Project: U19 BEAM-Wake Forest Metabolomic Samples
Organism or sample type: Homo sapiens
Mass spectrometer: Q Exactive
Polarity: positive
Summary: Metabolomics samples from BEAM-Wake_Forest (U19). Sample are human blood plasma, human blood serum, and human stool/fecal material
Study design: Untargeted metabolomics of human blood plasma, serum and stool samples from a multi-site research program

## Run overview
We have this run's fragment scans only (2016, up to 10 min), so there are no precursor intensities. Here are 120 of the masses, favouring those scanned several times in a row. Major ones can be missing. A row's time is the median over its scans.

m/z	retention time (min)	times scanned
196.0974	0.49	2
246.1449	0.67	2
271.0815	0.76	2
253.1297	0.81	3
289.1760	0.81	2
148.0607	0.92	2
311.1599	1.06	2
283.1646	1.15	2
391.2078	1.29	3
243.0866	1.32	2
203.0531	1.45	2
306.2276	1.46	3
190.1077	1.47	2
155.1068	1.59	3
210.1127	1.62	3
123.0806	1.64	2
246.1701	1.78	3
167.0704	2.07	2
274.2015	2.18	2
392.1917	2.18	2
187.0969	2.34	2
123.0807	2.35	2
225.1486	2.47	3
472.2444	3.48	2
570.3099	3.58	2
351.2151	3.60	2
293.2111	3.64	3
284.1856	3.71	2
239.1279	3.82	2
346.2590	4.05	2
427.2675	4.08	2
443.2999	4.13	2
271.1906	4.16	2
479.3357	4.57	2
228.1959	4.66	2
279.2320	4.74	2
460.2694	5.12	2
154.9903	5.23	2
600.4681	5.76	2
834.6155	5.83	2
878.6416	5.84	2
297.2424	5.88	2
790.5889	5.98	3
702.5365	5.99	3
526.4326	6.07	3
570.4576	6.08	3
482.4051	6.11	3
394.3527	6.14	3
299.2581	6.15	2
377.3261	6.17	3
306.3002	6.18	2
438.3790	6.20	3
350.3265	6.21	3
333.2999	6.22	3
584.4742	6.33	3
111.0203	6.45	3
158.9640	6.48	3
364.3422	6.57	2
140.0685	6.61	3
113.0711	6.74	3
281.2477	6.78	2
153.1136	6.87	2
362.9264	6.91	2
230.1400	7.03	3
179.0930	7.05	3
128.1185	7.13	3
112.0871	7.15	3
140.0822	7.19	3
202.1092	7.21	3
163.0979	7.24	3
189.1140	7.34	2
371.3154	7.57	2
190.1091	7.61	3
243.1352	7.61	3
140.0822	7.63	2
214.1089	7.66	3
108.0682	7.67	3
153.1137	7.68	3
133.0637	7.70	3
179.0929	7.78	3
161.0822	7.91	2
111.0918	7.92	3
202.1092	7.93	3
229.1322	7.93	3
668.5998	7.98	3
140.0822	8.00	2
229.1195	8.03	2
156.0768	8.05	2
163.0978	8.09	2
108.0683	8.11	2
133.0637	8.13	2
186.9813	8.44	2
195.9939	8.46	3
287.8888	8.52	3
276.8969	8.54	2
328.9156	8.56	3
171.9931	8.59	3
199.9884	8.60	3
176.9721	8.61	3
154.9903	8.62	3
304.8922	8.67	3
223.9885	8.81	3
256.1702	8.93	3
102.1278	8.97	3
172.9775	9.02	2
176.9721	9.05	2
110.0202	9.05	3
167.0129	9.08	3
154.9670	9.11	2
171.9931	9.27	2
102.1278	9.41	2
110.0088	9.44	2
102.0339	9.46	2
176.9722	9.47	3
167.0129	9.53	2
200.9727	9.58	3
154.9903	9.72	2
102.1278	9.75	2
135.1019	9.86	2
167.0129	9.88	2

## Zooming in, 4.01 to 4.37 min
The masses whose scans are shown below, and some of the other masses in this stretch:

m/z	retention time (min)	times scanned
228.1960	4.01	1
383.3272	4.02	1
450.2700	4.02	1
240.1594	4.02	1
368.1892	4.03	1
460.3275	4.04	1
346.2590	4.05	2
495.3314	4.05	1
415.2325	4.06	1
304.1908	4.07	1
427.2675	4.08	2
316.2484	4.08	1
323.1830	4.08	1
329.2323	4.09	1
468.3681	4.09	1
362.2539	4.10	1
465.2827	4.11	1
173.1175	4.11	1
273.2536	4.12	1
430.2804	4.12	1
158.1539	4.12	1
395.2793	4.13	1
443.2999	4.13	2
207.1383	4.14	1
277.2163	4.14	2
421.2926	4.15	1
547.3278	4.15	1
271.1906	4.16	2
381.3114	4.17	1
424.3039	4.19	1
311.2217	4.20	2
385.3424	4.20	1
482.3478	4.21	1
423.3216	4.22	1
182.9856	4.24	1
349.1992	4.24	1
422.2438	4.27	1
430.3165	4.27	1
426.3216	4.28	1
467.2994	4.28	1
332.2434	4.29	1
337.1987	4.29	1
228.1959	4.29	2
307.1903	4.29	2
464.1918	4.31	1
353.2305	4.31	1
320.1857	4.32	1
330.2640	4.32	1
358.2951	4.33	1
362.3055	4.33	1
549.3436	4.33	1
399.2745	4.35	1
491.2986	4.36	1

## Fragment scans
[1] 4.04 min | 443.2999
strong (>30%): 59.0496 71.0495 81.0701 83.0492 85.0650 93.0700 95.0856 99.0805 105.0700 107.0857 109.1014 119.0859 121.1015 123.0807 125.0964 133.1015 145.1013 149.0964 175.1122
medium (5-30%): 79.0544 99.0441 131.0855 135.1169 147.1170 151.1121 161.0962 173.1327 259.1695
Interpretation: Best ion formula, uncertain: C24H43O7+. This ion alone may not settle the call.
Peaks:
- m/z 59.0496 C3H7O+
- m/z 71.0495 C4H7O+
- m/z 79.0544 C6H7+
- m/z 81.0701 C6H9+
- m/z 83.0492 C5H7O+
- m/z 85.0650 C5H9O+
- m/z 93.0700 C7H9+
- m/z 95.0856 C7H11+
- m/z 99.0441 C5H7O2+
- m/z 99.0805 C6H11O+
- m/z 105.0700 C8H9+
- m/z 107.0857 C8H11+
- m/z 109.1014 C8H13+
- m/z 119.0859 C9H11+
- m/z 121.1015 C9H13+
- m/z 123.0807 C8H11O+
- m/z 125.0964 C8H13O+
- m/z 131.0855 C10H11+
- m/z 133.1015 C10H13+
- m/z 135.1169 C10H15+
- m/z 145.1013 C11H13+
- m/z 147.1170 C11H15+
- m/z 149.0964 C10H13O+
- m/z 151.1121 C10H15O+
- m/z 161.0962 C11H13O+
- m/z 173.1327 C13H17+
- m/z 175.1122 C12H15O+

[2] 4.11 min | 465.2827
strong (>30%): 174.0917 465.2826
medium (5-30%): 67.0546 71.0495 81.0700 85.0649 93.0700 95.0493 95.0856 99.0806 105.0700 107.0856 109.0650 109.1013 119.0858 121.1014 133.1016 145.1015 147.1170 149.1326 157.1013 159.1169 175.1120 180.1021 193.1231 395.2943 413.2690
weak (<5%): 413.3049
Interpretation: Likely formula C24H42O7 ([M+Na]+, ion C24H42NaO7+). This ion alone may not settle the call.
Peaks:
- m/z 67.0546 C5H7+
- m/z 71.0495 C4H7O+
- m/z 81.0700 C6H9+
- m/z 85.0649 C5H9O+
- m/z 93.0700 C7H9+
- m/z 95.0493 C6H7O+
- m/z 95.0856 C7H11+
- m/z 99.0806 C6H11O+
- m/z 105.0700 C8H9+
- m/z 107.0856 C8H11+
- m/z 109.0650 C7H9O+
- m/z 109.1013 C8H13+
- m/z 119.0858 C9H11+
- m/z 121.1014 C9H13+
- m/z 133.1016 C10H13+
- m/z 145.1015 C11H13+
- m/z 147.1170 C11H15+
- m/z 149.1326 C11H17+
- m/z 157.1013 C12H13+
- m/z 159.1169 C12H15+
- m/z 175.1120 C12H15O+
- m/z 193.1231 C12H17O2+
- m/z 465.2826 C24H42NaO7+ precursor

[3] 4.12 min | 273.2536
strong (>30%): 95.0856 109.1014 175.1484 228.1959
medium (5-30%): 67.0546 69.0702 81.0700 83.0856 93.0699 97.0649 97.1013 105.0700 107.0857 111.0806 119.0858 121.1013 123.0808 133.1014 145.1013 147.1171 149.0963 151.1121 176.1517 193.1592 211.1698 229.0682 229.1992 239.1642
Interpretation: Best ion formula, uncertain: C15H33N2O2+. The call may need more than this one scan.
Peaks:
- m/z 67.0546 C5H7+
- m/z 69.0702 C5H9+
- m/z 81.0700 C6H9+
- m/z 83.0856 C6H11+
- m/z 93.0699 C7H9+
- m/z 95.0856 C7H11+
- m/z 97.0649 C6H9O+
- m/z 97.1013 C7H13+
- m/z 105.0700 C8H9+
- m/z 107.0857 C8H11+
- m/z 109.1014 C8H13+
- m/z 111.0806 C7H11O+
- m/z 119.0858 C9H11+
- m/z 121.1013 C9H13+
- m/z 123.0808 C8H11O+
- m/z 133.1014 C10H13+
- m/z 145.1013 C11H13+
- m/z 147.1171 C11H15+
- m/z 149.0963 C10H13O+
- m/z 228.1959 C13H26NO2+ loss of C2H7N

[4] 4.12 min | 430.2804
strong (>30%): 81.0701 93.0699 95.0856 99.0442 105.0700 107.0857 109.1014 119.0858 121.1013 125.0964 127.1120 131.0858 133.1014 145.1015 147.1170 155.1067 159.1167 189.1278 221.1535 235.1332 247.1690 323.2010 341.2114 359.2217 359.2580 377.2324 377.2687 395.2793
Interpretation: Likely formula C22H36O7 ([M+NH4]+, ion C22H40NO7+). This scan alone may not settle the call.
Peaks:
- m/z 81.0701 C6H9+
- m/z 93.0699 C7H9+
- m/z 95.0856 C7H11+
- m/z 99.0442 C5H7O2+
- m/z 105.0700 C8H9+
- m/z 107.0857 C8H11+
- m/z 109.1014 C8H13+
- m/z 119.0858 C9H11+
- m/z 121.1013 C9H13+
- m/z 125.0964 C8H13O+
- m/z 127.1120 C8H15O+
- m/z 131.0858 C10H11+
- m/z 133.1014 C10H13+
- m/z 145.1015 C11H13+
- m/z 147.1170 C11H15+
- m/z 155.1067 C9H15O2+
- m/z 159.1167 C12H15+
- m/z 189.1278 C13H17O+
- m/z 221.1535 C14H21O2+
- m/z 235.1332 C14H19O3+
- m/z 341.2114 C22H29O3+
- m/z 359.2217 C22H31O4+
- m/z 377.2324 C22H33O5+ loss of 2 H2O + NH3

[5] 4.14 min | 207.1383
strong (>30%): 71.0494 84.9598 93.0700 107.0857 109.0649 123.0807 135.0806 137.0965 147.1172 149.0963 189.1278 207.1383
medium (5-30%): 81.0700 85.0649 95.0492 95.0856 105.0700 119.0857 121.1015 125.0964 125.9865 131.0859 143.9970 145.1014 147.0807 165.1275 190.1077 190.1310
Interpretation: Composition C13H19O2+; not identified further.
Peaks:
- m/z 71.0494 C4H7O+
- m/z 81.0700 C6H9+
- m/z 85.0649 C5H9O+
- m/z 93.0700 C7H9+
- m/z 95.0492 C6H7O+
- m/z 95.0856 C7H11+
- m/z 105.0700 C8H9+
- m/z 107.0857 C8H11+
- m/z 109.0649 C7H9O+ loss of C6H10O
- m/z 119.0857 C9H11+ loss of C4H8O2
- m/z 121.1015 C9H13+ loss of C4H6O2
- m/z 123.0807 C8H11O+ loss of C5H8O
- m/z 125.0964 C8H13O+ loss of C5H6O
- m/z 131.0859 C10H11+ loss of C3H8O2
- m/z 135.0806 C9H11O+ loss of C4H8O
- m/z 137.0965 C9H13O+ loss of C4H6O
- m/z 145.1014 C11H13+ loss of C2H6O2
- m/z 147.0807 C10H11O+ loss of C3H8O
- m/z 147.1172 C11H15+ loss of C2H4O2
- m/z 149.0963 C10H13O+ loss of C3H6O
- m/z 165.1275 C11H17O+ loss of C2H2O
- m/z 189.1278 C13H17O+ loss of H2O
- m/z 207.1383 C13H19O2+ precursor

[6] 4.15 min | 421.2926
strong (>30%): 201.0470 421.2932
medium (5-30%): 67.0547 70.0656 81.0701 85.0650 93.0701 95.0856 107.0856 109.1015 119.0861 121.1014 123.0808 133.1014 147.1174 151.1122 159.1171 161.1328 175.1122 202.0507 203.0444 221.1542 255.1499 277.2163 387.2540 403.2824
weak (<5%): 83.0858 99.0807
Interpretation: Mass differences fit H2O to 403.2824. Low-mass fragments fit 161.1328 C12H17+, 159.1171 C12H15+, 151.1122 C10H15O+, 147.1174 C11H15+, 133.1014 C10H13+, 123.0808 C8H11O+, 121.1014 C9H13+, 119.0861 C9H11+, 109.1015 C8H13+, 107.0856 C8H11+, 99.0807 C6H11O+, 95.0856 C7H11+, 93.0701 C7H9+, 85.0650 C5H9O+, 83.0858 C6H11+, 81.0701 C6H9+, 70.0656 C4H8N+, 67.0547 C5H7+.

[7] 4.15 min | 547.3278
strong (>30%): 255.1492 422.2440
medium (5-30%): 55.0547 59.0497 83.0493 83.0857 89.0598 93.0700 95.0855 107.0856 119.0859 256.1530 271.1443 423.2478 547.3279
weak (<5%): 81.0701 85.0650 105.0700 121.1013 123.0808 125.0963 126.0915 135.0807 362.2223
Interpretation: Likely formula C32H42N4O4 ([M+H]+, ion C32H43N4O4+). Class: Tetrapyrroles and derivatives. This scan alone may not settle the call.
Peaks:
- m/z 55.0547 C4H7+
- m/z 59.0497 C3H7O+
- m/z 81.0701 C6H9+
- m/z 83.0493 C5H7O+
- m/z 83.0857 C6H11+
- m/z 85.0650 C5H9O+
- m/z 93.0700 C7H9+
- m/z 95.0855 C7H11+
- m/z 105.0700 C8H9+
- m/z 107.0856 C8H11+
- m/z 119.0859 C9H11+
- m/z 121.1013 C9H13+
- m/z 123.0808 C8H11O+
- m/z 125.0963 C8H13O+
- m/z 126.0915 C7H12NO+
- m/z 135.0807 C9H11O+
- m/z 255.1492 C16H19N2O+
- m/z 271.1443 C16H19N2O2+
- m/z 362.2223 C23H28N3O+
- m/z 422.2440 C25H32N3O3+
- m/z 547.3279 C32H43N4O4+ precursor

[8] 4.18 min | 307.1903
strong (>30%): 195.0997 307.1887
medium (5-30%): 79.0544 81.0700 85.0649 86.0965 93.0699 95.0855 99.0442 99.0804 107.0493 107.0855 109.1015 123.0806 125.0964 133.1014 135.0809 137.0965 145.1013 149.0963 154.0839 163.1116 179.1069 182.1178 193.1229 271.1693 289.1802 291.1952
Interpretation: Mass differences fit 2 H2O to 271.1693. Low-mass fragments fit 163.1116 C11H15O+, 149.0963 C10H13O+, 145.1013 C11H13+, 137.0965 C9H13O+, 135.0809 C9H11O+, 133.1014 C10H13+, 125.0964 C8H13O+, 123.0806 C8H11O+, 109.1015 C8H13+, 107.0855 C8H11+, 107.0493 C7H7O+, 99.0804 C6H11O+, 99.0442 C5H7O2+, 95.0855 C7H11+, 93.0699 C7H9+, 86.0965 C5H12N+, 85.0649 C5H9O+, 81.0700 C6H9+, 79.0544 C6H7+.

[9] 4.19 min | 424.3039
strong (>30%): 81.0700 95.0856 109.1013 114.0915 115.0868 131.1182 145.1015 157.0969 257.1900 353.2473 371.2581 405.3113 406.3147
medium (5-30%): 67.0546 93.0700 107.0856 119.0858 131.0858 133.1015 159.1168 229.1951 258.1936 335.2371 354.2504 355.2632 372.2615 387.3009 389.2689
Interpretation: Low-mass fragments fit 159.1168 C12H15+, 145.1015 C11H13+, 133.1015 C10H13+, 131.1182 C6H15N2O+, 131.0858 C10H11+, 119.0858 C9H11+, 115.0868 C5H11N2O+, 114.0915 C6H12NO+, 109.1013 C8H13+, 107.0856 C8H11+, 95.0856 C7H11+, 93.0700 C7H9+, 81.0700 C6H9+, 67.0546 C5H7+.

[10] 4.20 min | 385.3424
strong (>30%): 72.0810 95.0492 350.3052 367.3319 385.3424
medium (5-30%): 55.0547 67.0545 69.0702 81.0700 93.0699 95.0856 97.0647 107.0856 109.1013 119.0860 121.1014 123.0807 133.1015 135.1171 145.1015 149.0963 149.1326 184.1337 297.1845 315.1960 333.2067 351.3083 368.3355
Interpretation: Likely formula C22H44N2O3 ([M+H]+, ion C22H45N2O3+).
Peaks:
- m/z 55.0547 C4H7+
- m/z 67.0545 C5H7+
- m/z 69.0702 C5H9+
- m/z 72.0810 C4H10N+
- m/z 81.0700 C6H9+
- m/z 93.0699 C7H9+
- m/z 95.0492 C6H7O+
- m/z 95.0856 C7H11+
- m/z 97.0647 C6H9O+
- m/z 107.0856 C8H11+
- m/z 109.1013 C8H13+
- m/z 119.0860 C9H11+
- m/z 121.1014 C9H13+
- m/z 123.0807 C8H11O+
- m/z 133.1015 C10H13+
- m/z 135.1171 C10H15+
- m/z 145.1015 C11H13+
- m/z 149.0963 C10H13O+
- m/z 149.1326 C11H17+
- m/z 184.1337 C10H18NO2+
- m/z 350.3052 C22H40NO2+ loss of H2O + NH3
- m/z 367.3319 C22H43N2O2+ loss of H2O
- m/z 385.3424 C22H45N2O3+ precursor

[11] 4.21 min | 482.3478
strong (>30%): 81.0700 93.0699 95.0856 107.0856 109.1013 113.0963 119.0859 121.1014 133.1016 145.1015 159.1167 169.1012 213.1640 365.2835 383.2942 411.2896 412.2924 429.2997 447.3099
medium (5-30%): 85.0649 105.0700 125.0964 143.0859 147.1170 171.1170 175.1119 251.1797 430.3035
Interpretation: Likely formula C27H44O6 ([M+NH4]+, ion C27H48NO6+). Class: Steroids and steroid derivatives. This scan alone may not settle the call.
Peaks:
- m/z 81.0700 C6H9+
- m/z 85.0649 C5H9O+
- m/z 93.0699 C7H9+
- m/z 95.0856 C7H11+
- m/z 105.0700 C8H9+
- m/z 107.0856 C8H11+
- m/z 109.1013 C8H13+
- m/z 113.0963 C7H13O+
- m/z 119.0859 C9H11+
- m/z 121.1014 C9H13+
- m/z 125.0964 C8H13O+
- m/z 133.1016 C10H13+
- m/z 143.0859 C11H11+
- m/z 145.1015 C11H13+
- m/z 147.1170 C11H15+
- m/z 159.1167 C12H15+
- m/z 169.1012 C13H13+
- m/z 171.1170 C13H15+
- m/z 175.1119 C12H15O+
- m/z 213.1640 C16H21+
- m/z 251.1797 C19H23+
- m/z 365.2835 C26H37O+
- m/z 383.2942 C26H39O2+
- m/z 411.2896 C27H39O3+
- m/z 429.2997 C27H41O4+ loss of 2 H2O + NH3
- m/z 447.3099 C27H43O5+ loss of H2O + NH3

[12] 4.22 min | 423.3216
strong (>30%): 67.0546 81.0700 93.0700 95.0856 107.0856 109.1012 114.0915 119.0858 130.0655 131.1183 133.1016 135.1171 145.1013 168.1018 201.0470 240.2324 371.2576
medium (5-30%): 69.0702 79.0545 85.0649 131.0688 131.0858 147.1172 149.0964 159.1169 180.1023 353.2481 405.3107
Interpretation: Best ion formula, uncertain: C24H43N2O4+. This scan alone may not settle the call.
Peaks:
- m/z 67.0546 C5H7+
- m/z 69.0702 C5H9+
- m/z 79.0545 C6H7+
- m/z 81.0700 C6H9+
- m/z 85.0649 C5H9O+
- m/z 93.0700 C7H9+
- m/z 95.0856 C7H11+
- m/z 107.0856 C8H11+
- m/z 109.1012 C8H13+
- m/z 114.0915 C6H12NO+
- m/z 119.0858 C9H11+
- m/z 130.0655 C9H8N+
- m/z 131.0858 C10H11+
- m/z 131.1183 C6H15N2O+
- m/z 133.1016 C10H13+
- m/z 135.1171 C10H15+
- m/z 145.1013 C11H13+
- m/z 147.1172 C11H15+
- m/z 149.0964 C10H13O+
- m/z 159.1169 C12H15+
- m/z 168.1018 C9H14NO2+
- m/z 180.1023 C10H14NO2+
- m/z 240.2324 C15H30NO+
- m/z 405.3107 C24H41N2O3+ loss of H2O

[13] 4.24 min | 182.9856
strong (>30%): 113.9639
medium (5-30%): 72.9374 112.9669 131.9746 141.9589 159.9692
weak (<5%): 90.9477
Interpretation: Reads as inorganic or metal-containing ion.

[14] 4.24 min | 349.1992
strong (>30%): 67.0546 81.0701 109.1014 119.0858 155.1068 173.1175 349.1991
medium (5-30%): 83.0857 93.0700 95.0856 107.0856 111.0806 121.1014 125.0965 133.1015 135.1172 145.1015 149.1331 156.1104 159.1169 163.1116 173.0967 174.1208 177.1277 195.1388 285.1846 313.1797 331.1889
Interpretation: Best ion formula, uncertain: C18H30NaO5+.
Peaks:
- m/z 67.0546 C5H7+
- m/z 81.0701 C6H9+
- m/z 83.0857 C6H11+
- m/z 93.0700 C7H9+
- m/z 95.0856 C7H11+
- m/z 107.0856 C8H11+
- m/z 109.1014 C8H13+
- m/z 111.0806 C7H11O+
- m/z 119.0858 C9H11+
- m/z 121.1014 C9H13+
- m/z 125.0965 C8H13O+
- m/z 133.1015 C10H13+
- m/z 135.1172 C10H15+
- m/z 145.1015 C11H13+
- m/z 149.1331 C11H17+
- m/z 155.1068 C9H15O2+
- m/z 159.1169 C12H15+
- m/z 163.1116 C11H15O+
- m/z 173.0967 C12H13O+
- m/z 173.1175 C9H17O3+
- m/z 177.1277 C12H17O+
- m/z 195.1388 C12H19O2+
- m/z 331.1889 C18H28NaO4+ loss of H2O
- m/z 349.1991 C18H30NaO5+ precursor

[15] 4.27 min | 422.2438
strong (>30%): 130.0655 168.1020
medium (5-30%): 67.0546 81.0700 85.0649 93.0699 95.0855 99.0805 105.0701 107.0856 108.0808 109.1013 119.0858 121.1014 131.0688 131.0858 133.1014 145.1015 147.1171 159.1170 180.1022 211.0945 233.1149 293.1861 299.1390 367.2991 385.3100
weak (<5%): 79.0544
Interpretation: Best ion formula, uncertain: C25H32N3O3+.
Peaks:
- m/z 67.0546 C5H7+
- m/z 79.0544 C6H7+
- m/z 81.0700 C6H9+
- m/z 85.0649 C5H9O+
- m/z 93.0699 C7H9+
- m/z 95.0855 C7H11+
- m/z 99.0805 C6H11O+
- m/z 105.0701 C8H9+
- m/z 107.0856 C8H11+
- m/z 108.0808 C7H10N+
- m/z 109.1013 C8H13+
- m/z 119.0858 C9H11+
- m/z 121.1014 C9H13+
- m/z 130.0655 C9H8N+
- m/z 131.0858 C10H11+
- m/z 133.1014 C10H13+
- m/z 145.1015 C11H13+
- m/z 147.1171 C11H15+
- m/z 159.1170 C12H15+
- m/z 168.1020 C9H14NO2+
- m/z 180.1022 C10H14NO2+
- m/z 211.0945 C9H13N3O3+•
- m/z 293.1861 C16H25N2O3+
- m/z 299.1390 C17H19N2O3+

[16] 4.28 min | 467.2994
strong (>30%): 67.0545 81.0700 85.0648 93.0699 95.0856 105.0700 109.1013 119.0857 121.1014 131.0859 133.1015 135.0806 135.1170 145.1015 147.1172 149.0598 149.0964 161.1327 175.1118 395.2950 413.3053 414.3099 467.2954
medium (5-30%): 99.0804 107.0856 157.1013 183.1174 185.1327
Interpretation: Best ion formula, uncertain: C26H43O7+.
Peaks:
- m/z 67.0545 C5H7+
- m/z 81.0700 C6H9+
- m/z 85.0648 C5H9O+
- m/z 93.0699 C7H9+
- m/z 95.0856 C7H11+
- m/z 99.0804 C6H11O+
- m/z 105.0700 C8H9+
- m/z 107.0856 C8H11+
- m/z 109.1013 C8H13+
- m/z 119.0857 C9H11+
- m/z 121.1014 C9H13+
- m/z 131.0859 C10H11+
- m/z 133.1015 C10H13+
- m/z 135.0806 C9H11O+
- m/z 135.1170 C10H15+
- m/z 145.1015 C11H13+
- m/z 147.1172 C11H15+
- m/z 149.0598 C9H9O2+
- m/z 149.0964 C10H13O+
- m/z 157.1013 C12H13+
- m/z 161.1327 C12H17+
- m/z 175.1118 C12H15O+
- m/z 183.1174 C14H15+
- m/z 185.1327 C14H17+

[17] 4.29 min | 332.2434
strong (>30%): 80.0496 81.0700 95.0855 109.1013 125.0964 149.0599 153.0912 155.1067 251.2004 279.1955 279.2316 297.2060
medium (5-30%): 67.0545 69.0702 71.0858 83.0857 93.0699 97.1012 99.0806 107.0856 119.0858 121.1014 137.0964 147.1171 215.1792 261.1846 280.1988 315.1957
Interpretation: Composition C17H34NO5+; not identified further. Class: Fatty Acyls.
Peaks:
- m/z 67.0545 C5H7+
- m/z 69.0702 C5H9+
- m/z 71.0858 C5H11+
- m/z 81.0700 C6H9+
- m/z 83.0857 C6H11+
- m/z 93.0699 C7H9+
- m/z 95.0855 C7H11+
- m/z 97.1012 C7H13+
- m/z 99.0806 C6H11O+
- m/z 107.0856 C8H11+
- m/z 109.1013 C8H13+
- m/z 119.0858 C9H11+
- m/z 121.1014 C9H13+
- m/z 125.0964 C8H13O+
- m/z 137.0964 C9H13O+
- m/z 147.1171 C11H15+
- m/z 149.0599 C9H9O2+
- m/z 153.0912 C9H13O2+
- m/z 155.1067 C9H15O2+
- m/z 215.1792 C16H23+
- m/z 251.2004 C16H27O2+
- m/z 261.1846 C17H25O2+
- m/z 279.1955 C17H27O3+ loss of 2 H2O + NH3
- m/z 297.2060 C17H29O4+ loss of H2O + NH3

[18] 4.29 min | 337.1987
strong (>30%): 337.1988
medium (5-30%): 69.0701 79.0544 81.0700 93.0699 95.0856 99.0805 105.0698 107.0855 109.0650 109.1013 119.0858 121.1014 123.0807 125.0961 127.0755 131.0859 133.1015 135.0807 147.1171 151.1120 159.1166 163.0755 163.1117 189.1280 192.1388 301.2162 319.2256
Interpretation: Likely formula C17H30O5 ([M+Na]+, ion C17H30NaO5+). This ion alone may not settle the call.
Peaks:
- m/z 69.0701 C5H9+
- m/z 79.0544 C6H7+
- m/z 81.0700 C6H9+
- m/z 93.0699 C7H9+
- m/z 95.0856 C7H11+
- m/z 99.0805 C6H11O+
- m/z 105.0698 C8H9+
- m/z 107.0855 C8H11+
- m/z 109.0650 C7H9O+
- m/z 109.1013 C8H13+
- m/z 119.0858 C9H11+
- m/z 121.1014 C9H13+
- m/z 123.0807 C8H11O+
- m/z 125.0961 C8H13O+
- m/z 127.0755 C7H11O2+
- m/z 131.0859 C10H11+
- m/z 133.1015 C10H13+
- m/z 135.0807 C9H11O+
- m/z 147.1171 C11H15+
- m/z 151.1120 C10H15O+
- m/z 159.1166 C12H15+
- m/z 163.0755 C10H11O2+
- m/z 163.1117 C11H15O+
- m/z 337.1988 C17H30NaO5+ precursor

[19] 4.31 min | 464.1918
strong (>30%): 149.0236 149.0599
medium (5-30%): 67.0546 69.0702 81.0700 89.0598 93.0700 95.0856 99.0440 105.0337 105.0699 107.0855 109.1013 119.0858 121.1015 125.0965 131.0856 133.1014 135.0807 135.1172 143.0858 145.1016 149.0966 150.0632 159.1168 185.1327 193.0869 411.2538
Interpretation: Likely formula C23H26O9 ([M+NH4]+, ion C23H30NO9+). Class: Benzene and substituted derivatives. This scan alone may not settle the call.
Candidates for C23H26O9 [M+NH4]+, with the chance of each:
- O=C(OCCOCCOC(=O)c1ccccc1C(=O)OCCOCCO)c1ccccc1 (in silico), p=0.18
- not listed, p=0.82
Peaks:
- m/z 67.0546 C5H7+
- m/z 69.0702 C5H9+
- m/z 81.0700 C6H9+
- m/z 89.0598 C4H9O2+
- m/z 93.0700 C7H9+
- m/z 95.0856 C7H11+
- m/z 99.0440 C5H7O2+
- m/z 105.0337 C7H5O+
- m/z 105.0699 C8H9+
- m/z 107.0855 C8H11+
- m/z 109.1013 C8H13+
- m/z 119.0858 C9H11+
- m/z 121.1015 C9H13+
- m/z 125.0965 C8H13O+
- m/z 131.0856 C10H11+
- m/z 133.1014 C10H13+
- m/z 135.0807 C9H11O+
- m/z 135.1172 C10H15+
- m/z 143.0858 C11H11+
- m/z 145.1016 C11H13+
- m/z 149.0236 C8H5O3+
- m/z 149.0599 C9H9O2+
- m/z 149.0966 C10H13O+
- m/z 159.1168 C12H15+
- m/z 185.1327 C14H17+
- m/z 193.0869 C11H13O3+

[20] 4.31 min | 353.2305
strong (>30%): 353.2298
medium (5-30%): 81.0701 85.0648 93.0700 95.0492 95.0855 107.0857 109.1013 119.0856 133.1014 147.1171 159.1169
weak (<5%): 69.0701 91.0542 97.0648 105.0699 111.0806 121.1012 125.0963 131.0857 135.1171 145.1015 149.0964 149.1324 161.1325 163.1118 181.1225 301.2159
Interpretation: Low-mass fragments fit 163.1118 C11H15O+, 161.1325 C12H17+, 159.1169 C12H15+, 149.1324 C11H17+, 149.0964 C10H13O+, 147.1171 C11H15+, 145.1015 C11H13+, 135.1171 C10H15+, 133.1014 C10H13+, 131.0857 C10H11+, 125.0963 C8H13O+, 121.1012 C9H13+, 119.0856 C9H11+, 111.0806 C7H11O+, 109.1013 C8H13+, 107.0857 C8H11+, 105.0699 C8H9+, 97.0648 C6H9O+, 95.0855 C7H11+, 95.0492 C6H7O+, 93.0700 C7H9+, 91.0542 C7H7+, 85.0648 C5H9O+, 81.0701 C6H9+, 69.0701 C5H9+.

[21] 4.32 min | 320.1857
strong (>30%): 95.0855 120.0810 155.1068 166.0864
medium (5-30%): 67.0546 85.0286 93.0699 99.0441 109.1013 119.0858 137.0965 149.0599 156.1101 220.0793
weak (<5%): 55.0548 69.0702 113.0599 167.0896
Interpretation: Likely formula C18H25NO4 ([M+H]+, ion C18H26NO4+).
Peaks:
- m/z 55.0548 C4H7+
- m/z 67.0546 C5H7+
- m/z 69.0702 C5H9+
- m/z 85.0286 C4H5O2+
- m/z 93.0699 C7H9+
- m/z 95.0855 C7H11+
- m/z 99.0441 C5H7O2+
- m/z 109.1013 C8H13+
- m/z 113.0599 C6H9O2+
- m/z 119.0858 C9H11+
- m/z 120.0810 C8H10N+
- m/z 137.0965 C9H13O+
- m/z 149.0599 C9H9O2+
- m/z 155.1068 C9H15O2+
- m/z 166.0864 C9H12NO2+

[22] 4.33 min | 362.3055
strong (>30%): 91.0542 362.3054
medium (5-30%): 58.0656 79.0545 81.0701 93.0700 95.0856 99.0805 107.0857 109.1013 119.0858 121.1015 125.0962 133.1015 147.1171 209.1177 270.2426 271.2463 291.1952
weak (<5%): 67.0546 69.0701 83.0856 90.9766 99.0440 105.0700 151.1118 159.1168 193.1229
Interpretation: Likely C[N+](C)(CCCCCCCCCCCCCC(=O)O)Cc1ccccc1 or a close isomer (C23H40NO2, [M]+). Class: Benzene and substituted derivatives.
Peaks:
- m/z 58.0656 C3H8N+
- m/z 67.0546 C5H7+
- m/z 69.0701 C5H9+
- m/z 79.0545 C6H7+
- m/z 81.0701 C6H9+
- m/z 83.0856 C6H11+
- m/z 91.0542 C7H7+
- m/z 93.0700 C7H9+
- m/z 95.0856 C7H11+
- m/z 99.0440 C5H7O2+
- m/z 99.0805 C6H11O+
- m/z 105.0700 C8H9+
- m/z 107.0857 C8H11+
- m/z 109.1013 C8H13+
- m/z 119.0858 C9H11+
- m/z 121.1015 C9H13+
- m/z 125.0962 C8H13O+
- m/z 133.1015 C10H13+
- m/z 147.1171 C11H15+
- m/z 151.1118 C10H15O+
- m/z 159.1168 C12H15+
- m/z 193.1229 C12H17O2+
- m/z 270.2426 C16H32NO2+ loss of C7H8
- m/z 362.3054 C23H40NO2+ precursor

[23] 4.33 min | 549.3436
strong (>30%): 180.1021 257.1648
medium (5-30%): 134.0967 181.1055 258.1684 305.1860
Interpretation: Low-mass fragments fit 134.0967 C9H12N+. Formula candidates: C32H45N4O4+ 0.26.

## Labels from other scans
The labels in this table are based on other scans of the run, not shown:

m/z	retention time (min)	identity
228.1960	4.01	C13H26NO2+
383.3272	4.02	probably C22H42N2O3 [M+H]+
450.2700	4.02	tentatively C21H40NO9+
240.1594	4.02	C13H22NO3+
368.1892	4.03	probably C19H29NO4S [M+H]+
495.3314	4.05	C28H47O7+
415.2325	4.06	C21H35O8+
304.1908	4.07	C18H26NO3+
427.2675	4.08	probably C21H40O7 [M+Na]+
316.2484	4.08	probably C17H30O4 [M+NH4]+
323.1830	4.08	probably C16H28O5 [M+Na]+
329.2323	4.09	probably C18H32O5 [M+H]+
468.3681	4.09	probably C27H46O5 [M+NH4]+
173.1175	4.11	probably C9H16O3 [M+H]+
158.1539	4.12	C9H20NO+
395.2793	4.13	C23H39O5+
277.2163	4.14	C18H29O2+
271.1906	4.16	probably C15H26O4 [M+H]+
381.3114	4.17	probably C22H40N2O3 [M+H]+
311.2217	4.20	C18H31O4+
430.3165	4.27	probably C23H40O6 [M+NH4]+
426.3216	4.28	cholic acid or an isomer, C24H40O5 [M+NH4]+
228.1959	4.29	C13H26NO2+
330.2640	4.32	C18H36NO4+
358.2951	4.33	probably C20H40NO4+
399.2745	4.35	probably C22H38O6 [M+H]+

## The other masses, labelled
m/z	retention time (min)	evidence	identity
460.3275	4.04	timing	probably [M+NH4]+ of the molecule that gives 465.2827 (C24H42O7)
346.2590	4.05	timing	probably [M+NH4]+ of the molecule that gives 329.2323 (C18H32O5)
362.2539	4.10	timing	probably [2M+NH4]+ of the molecule that gives 173.1175 (C9H16O3)
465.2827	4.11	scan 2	probably C24H42O7 [M+Na]+
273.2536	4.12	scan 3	tentatively C15H33N2O2+
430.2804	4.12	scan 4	probably C22H36O7 [M+NH4]+
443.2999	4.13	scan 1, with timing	probably [M+H]+ of the molecule that gives 465.2827 (C24H42O7)
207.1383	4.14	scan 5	C13H19O2+
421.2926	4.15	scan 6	unknown
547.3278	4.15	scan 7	probably C32H42N4O4 [M+H]+
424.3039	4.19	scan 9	unknown
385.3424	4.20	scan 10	probably C22H44N2O3 [M+H]+
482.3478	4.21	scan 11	probably C27H44O6 [M+NH4]+
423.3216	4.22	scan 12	tentatively C24H43N2O4+
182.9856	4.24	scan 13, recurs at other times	probably an inorganic or metal-containing ion (perhaps background, or a peak's tail)
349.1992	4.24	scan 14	tentatively C18H30NaO5+
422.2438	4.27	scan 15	tentatively C25H32N3O3+
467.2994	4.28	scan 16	tentatively C26H43O7+
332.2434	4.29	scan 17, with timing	probably [M+NH4]+ of the molecule that gives 337.1987 (C17H30O5)
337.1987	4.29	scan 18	probably C17H30O5 [M+Na]+
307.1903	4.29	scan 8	unknown
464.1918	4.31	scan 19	probably C23H26O9 [M+NH4]+
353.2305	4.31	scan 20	unknown
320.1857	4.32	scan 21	probably C18H25NO4 [M+H]+
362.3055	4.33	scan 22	likely C[N+](C)(CCCCCCCCCCCCCC(=O)O)Cc1ccccc1 or an isomer, C23H40NO2 [M]+
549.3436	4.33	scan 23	unknown
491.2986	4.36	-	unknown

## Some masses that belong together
- At 4.09 min, 2 masses probably come from one molecule, C18H32O5: 329.2323 [M+H]+ and 346.2590 [M+NH4]+.
- At 4.11 min, 3 masses probably come from one molecule, C24H42O7: 465.2827 [M+Na]+, 443.2999 [M+H]+ and 460.3275 [M+NH4]+.
- At 4.11 min, 2 masses probably come from one molecule, C9H16O3: 173.1175 [M+H]+ and 362.2539 [2M+NH4]+.
- At 4.29 min, 2 masses probably come from one molecule, C17H30O5: 337.1987 [M+Na]+ and 332.2434 [M+NH4]+.